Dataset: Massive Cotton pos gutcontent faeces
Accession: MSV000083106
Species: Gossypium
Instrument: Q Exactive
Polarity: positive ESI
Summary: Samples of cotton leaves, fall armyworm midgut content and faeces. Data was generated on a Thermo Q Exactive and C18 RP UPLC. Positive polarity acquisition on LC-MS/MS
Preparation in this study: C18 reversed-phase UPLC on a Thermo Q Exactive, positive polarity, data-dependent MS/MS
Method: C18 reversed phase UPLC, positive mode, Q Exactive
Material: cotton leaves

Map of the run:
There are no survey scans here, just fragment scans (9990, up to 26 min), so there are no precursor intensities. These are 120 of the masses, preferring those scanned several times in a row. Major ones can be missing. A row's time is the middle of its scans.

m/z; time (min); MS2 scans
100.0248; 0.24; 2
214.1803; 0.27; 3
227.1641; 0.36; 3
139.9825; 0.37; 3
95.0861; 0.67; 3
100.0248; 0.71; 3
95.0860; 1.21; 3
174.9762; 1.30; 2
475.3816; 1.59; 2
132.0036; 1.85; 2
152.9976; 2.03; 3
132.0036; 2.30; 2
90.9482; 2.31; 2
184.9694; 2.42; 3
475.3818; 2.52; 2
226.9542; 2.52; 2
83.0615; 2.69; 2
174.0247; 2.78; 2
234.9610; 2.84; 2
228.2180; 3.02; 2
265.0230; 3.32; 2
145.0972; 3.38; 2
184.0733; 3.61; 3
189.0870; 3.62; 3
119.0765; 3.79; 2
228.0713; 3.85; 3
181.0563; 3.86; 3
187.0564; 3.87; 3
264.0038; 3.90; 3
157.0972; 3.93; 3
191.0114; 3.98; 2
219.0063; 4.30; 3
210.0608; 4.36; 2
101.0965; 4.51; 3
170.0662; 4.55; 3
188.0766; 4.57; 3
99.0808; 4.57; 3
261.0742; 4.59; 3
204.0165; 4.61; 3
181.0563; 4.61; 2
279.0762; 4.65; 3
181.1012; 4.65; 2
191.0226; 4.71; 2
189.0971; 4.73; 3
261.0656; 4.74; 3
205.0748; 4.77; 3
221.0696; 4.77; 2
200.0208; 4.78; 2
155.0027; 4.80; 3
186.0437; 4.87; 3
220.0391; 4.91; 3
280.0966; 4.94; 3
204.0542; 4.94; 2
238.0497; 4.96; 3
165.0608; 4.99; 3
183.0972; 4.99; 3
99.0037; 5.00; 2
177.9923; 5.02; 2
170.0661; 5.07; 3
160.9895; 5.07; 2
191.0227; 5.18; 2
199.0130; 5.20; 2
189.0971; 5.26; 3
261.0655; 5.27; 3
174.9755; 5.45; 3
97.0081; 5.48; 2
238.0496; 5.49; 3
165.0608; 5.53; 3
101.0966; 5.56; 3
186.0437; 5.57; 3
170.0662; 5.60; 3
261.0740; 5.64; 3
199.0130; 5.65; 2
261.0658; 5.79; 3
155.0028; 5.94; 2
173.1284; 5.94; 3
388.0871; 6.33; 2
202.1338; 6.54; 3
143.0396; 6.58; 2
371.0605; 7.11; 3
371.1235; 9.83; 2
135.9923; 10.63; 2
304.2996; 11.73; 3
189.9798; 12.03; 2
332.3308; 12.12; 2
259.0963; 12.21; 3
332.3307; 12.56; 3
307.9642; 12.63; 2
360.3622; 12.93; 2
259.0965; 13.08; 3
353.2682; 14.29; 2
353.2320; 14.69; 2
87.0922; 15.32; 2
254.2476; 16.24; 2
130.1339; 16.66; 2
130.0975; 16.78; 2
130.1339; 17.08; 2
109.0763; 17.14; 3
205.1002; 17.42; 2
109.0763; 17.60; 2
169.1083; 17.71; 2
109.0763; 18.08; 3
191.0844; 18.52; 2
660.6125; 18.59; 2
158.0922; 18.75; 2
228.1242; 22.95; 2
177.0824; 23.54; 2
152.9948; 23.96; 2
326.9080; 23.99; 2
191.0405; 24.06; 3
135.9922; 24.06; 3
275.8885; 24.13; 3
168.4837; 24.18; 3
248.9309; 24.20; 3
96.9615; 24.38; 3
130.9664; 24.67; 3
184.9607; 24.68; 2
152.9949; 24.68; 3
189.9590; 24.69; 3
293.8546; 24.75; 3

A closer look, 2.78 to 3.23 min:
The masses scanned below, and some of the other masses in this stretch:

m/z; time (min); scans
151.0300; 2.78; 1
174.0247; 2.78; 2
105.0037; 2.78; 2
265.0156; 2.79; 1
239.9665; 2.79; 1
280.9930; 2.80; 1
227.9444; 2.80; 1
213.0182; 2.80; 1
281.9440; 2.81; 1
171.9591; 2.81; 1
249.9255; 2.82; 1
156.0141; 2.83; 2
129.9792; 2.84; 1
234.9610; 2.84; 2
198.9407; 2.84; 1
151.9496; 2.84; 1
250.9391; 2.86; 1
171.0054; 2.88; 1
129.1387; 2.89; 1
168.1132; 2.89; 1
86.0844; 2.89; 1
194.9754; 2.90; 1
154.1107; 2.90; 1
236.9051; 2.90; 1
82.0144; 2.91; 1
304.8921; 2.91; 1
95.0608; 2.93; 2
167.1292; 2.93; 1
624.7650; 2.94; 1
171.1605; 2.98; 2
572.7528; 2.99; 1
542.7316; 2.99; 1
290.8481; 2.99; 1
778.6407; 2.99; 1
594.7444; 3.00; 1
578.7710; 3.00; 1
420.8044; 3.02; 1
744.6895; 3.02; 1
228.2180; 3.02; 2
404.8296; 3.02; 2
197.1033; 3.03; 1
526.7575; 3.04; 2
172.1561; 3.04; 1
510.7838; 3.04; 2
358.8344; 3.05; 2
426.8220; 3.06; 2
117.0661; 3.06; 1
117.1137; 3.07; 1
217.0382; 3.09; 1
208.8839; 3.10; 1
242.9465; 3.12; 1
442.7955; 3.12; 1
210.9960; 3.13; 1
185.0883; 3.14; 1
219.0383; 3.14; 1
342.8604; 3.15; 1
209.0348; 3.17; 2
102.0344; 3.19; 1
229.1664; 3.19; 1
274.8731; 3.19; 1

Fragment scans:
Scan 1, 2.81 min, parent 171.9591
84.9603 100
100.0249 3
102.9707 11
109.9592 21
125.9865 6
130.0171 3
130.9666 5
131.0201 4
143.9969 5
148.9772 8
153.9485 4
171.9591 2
Likely inorganic or metal-containing ion.

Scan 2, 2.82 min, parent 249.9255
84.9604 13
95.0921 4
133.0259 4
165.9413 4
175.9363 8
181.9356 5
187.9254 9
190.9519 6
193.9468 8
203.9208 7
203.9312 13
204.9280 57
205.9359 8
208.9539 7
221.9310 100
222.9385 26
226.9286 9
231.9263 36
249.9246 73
Likely inorganic or metal-containing ion.

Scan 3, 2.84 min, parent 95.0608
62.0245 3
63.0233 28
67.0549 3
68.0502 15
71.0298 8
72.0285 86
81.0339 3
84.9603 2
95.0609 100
Composition C5H7N2+; not identified further. This scan alone may not settle the call.

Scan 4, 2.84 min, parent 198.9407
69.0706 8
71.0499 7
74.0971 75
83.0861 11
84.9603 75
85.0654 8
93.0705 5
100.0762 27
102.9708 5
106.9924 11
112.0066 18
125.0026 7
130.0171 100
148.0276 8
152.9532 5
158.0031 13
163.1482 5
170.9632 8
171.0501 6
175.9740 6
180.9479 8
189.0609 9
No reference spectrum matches. No confident formula.

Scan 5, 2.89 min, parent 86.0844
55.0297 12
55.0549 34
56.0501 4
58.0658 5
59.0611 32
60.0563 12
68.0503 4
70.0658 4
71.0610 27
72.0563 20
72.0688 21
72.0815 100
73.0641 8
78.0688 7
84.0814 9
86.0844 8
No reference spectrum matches. No confident formula. By mass alone: 72.0815 C4H10N+, 71.0610 C3H7N2+, 59.0611 C2H7N2+, 58.0658 C3H8N+, 55.0549 C4H7+.

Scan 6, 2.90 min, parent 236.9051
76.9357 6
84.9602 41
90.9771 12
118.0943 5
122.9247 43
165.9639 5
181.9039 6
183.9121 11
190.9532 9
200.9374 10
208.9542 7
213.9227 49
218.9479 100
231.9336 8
Likely inorganic or metal-containing ion.

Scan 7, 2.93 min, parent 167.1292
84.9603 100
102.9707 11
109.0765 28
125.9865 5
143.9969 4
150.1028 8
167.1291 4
Ion formula probably C8H15N4+. This spectrum alone may not be enough to confirm it. Much of the strong signal is not assigned to this ion.

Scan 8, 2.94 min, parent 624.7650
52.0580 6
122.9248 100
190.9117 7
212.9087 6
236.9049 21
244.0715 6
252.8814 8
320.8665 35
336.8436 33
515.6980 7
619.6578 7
Likely inorganic or metal-containing ion.

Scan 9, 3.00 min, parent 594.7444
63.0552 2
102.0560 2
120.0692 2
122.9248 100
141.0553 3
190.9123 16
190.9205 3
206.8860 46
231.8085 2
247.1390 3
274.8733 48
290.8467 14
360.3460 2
Likely inorganic or metal-containing ion.

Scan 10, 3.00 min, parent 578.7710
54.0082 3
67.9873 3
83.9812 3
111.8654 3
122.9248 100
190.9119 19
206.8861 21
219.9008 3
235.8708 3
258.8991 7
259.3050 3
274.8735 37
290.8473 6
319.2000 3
Likely inorganic or metal-containing ion.

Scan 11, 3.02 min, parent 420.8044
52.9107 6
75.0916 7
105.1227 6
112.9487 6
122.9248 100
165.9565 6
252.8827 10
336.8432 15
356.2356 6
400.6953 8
Likely inorganic or metal-containing ion.

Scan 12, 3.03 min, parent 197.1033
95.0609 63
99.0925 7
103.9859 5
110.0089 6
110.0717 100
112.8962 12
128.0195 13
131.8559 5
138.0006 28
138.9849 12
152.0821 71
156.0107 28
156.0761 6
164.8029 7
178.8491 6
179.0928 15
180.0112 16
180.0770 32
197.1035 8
C8H13N4O2+; most likely C8H12N4O2 as [M+H]+. No structure assigned. Likely class: Carboxylic acids and derivatives. This scan alone may not settle the call.
Peak formulas, by exact mass:
m/z 197.1035 C8H13N4O2+ precursor
m/z 180.0770 C8H10N3O2+ loss of NH3
m/z 179.0928 C8H11N4O+ loss of H2O
m/z 152.0821 C7H10N3O+ loss of CH3NO
m/z 110.0717 C5H8N3+ loss of C3H5NO2
m/z 99.0925 C5H11N2+ loss of C3H2N2O2
m/z 95.0609 C5H7N2+

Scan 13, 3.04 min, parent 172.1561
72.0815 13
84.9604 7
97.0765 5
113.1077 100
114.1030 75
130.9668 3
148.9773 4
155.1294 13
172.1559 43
C7H18N5+; most likely C7H17N5 as [M+H]+. No structure assigned.
Peak formulas, by exact mass:
m/z 172.1559 C7H18N5+ precursor
m/z 155.1294 C7H15N4+ loss of NH3
m/z 114.1030 C5H12N3+ loss of C2H6N2
m/z 113.1077 C6H13N2+ loss of CH5N3
m/z 97.0765 C5H9N2+ loss of C2H9N3
m/z 72.0815 C4H10N+

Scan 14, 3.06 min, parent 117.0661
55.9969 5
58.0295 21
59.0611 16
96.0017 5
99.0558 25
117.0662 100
C4H9N2O2+; most likely C4H8N2O2 as [M+H]+. No structure assigned.
Possible structures for C4H8N2O2 [M+H]+ (probability):
N,N'-Dimethyloxamide, CNC(=O)C(=O)NC: 0.10
4-hydroxy-1,3-dimethyl-1,3-diazetidin-2-one, CN1C(=O)N(C)C1O: 0.03
other: 0.87
Peak formulas, by exact mass:
m/z 117.0662 C4H9N2O2+ precursor
m/z 99.0558 C4H7N2O+ loss of H2O
m/z 59.0611 C2H7N2+ loss of C2H2O2
m/z 58.0295 C2H4NO+ loss of C2H5NO

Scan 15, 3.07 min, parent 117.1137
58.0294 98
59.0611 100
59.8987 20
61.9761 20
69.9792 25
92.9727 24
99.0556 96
The ion at 59.0611 would be the monomer if this is a proton-bound dimer. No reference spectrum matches. No confident formula. By mass alone: 59.0611 C2H7N2+.

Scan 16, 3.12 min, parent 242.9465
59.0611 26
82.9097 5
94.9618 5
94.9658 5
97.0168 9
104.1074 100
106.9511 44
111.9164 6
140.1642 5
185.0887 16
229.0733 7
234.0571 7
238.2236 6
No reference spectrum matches. No confident formula.

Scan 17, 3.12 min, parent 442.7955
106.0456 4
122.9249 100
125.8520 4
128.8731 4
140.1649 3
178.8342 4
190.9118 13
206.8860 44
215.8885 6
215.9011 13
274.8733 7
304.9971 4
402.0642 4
Likely inorganic or metal-containing ion.

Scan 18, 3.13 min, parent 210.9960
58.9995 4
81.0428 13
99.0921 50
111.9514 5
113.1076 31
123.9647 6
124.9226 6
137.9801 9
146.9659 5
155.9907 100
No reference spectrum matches. No confident formula.

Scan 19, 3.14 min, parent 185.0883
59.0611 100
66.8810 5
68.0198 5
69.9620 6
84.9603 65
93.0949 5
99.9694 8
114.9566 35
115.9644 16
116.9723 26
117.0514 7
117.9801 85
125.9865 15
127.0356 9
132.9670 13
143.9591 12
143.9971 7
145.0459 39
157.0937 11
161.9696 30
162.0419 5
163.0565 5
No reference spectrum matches. No confident formula. Mass differences fit CO to 157.0937.

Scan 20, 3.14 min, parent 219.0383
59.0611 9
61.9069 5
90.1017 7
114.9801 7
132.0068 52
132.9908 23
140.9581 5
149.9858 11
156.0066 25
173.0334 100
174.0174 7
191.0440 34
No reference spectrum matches. No confident formula. Mass differences fit CO to 191.0440, CH2O2 to 173.0334. By mass alone: 59.0611 C2H7N2+.

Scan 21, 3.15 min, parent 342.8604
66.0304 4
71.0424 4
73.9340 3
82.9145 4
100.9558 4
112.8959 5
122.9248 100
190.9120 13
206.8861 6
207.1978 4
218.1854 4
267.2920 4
Likely inorganic or metal-containing ion.

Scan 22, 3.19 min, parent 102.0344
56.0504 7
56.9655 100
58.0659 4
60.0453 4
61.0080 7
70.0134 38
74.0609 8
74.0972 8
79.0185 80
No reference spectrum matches. No confident formula.

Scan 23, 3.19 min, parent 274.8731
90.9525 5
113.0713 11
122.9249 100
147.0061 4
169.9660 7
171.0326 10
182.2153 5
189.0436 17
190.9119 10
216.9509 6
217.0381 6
Ion formula probably C5H2KO5P2S+. Another ion of the same compound would help confirm this. Much of the strong signal is not assigned to this ion.

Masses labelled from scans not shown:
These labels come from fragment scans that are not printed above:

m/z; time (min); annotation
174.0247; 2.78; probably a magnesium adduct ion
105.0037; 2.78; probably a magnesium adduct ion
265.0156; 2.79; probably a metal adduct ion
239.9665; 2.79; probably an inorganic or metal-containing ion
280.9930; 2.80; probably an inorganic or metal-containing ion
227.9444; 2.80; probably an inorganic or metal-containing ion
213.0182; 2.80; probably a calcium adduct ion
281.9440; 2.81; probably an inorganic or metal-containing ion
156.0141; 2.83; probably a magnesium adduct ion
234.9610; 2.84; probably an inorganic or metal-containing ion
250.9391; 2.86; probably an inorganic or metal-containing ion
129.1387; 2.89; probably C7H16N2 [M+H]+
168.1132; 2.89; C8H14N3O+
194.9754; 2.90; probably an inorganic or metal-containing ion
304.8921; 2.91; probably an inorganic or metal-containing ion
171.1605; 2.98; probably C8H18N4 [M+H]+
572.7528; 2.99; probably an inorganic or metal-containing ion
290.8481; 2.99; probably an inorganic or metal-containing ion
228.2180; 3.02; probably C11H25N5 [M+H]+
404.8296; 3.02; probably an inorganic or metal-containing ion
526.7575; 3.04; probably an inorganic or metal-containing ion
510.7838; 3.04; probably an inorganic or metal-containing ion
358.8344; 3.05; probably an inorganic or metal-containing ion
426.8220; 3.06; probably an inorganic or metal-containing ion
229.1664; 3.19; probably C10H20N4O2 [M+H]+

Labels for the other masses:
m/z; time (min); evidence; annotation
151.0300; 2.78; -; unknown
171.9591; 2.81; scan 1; probably an inorganic or metal-containing ion
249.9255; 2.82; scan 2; probably an inorganic or metal-containing ion
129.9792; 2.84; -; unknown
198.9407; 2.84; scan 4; unknown
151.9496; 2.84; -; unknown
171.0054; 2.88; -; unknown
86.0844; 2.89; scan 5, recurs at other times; unknown (perhaps background, or a peak's tail)
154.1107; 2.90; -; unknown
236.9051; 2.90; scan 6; probably an inorganic or metal-containing ion
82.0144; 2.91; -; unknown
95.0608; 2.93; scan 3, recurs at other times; probably C5H7N2+ (perhaps background, or a peak's tail)
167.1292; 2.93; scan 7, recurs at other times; tentatively C8H15N4+ (the spectrum may be mixed) (perhaps background, or a peak's tail)
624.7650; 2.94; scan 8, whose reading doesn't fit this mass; unknown
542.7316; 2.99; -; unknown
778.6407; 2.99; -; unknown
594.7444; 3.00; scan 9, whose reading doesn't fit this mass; unknown
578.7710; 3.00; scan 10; probably an inorganic or metal-containing ion
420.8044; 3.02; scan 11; probably an inorganic or metal-containing ion
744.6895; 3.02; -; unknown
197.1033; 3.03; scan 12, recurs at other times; probably C8H12N4O2 [M+H]+ (perhaps background, or a peak's tail)
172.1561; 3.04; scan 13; probably C7H17N5 [M+H]+
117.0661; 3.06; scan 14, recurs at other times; probably C4H8N2O2 [M+H]+ (perhaps background, or a peak's tail)
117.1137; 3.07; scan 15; unknown
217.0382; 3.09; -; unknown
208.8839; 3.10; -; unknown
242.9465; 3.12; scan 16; unknown
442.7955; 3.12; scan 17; probably an inorganic or metal-containing ion
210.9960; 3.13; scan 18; unknown
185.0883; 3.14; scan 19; unknown
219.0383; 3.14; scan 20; unknown
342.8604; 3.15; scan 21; probably an inorganic or metal-containing ion
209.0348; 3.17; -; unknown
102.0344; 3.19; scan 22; unknown
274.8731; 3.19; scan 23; tentatively C5H2KO5P2S+ (the spectrum may be mixed)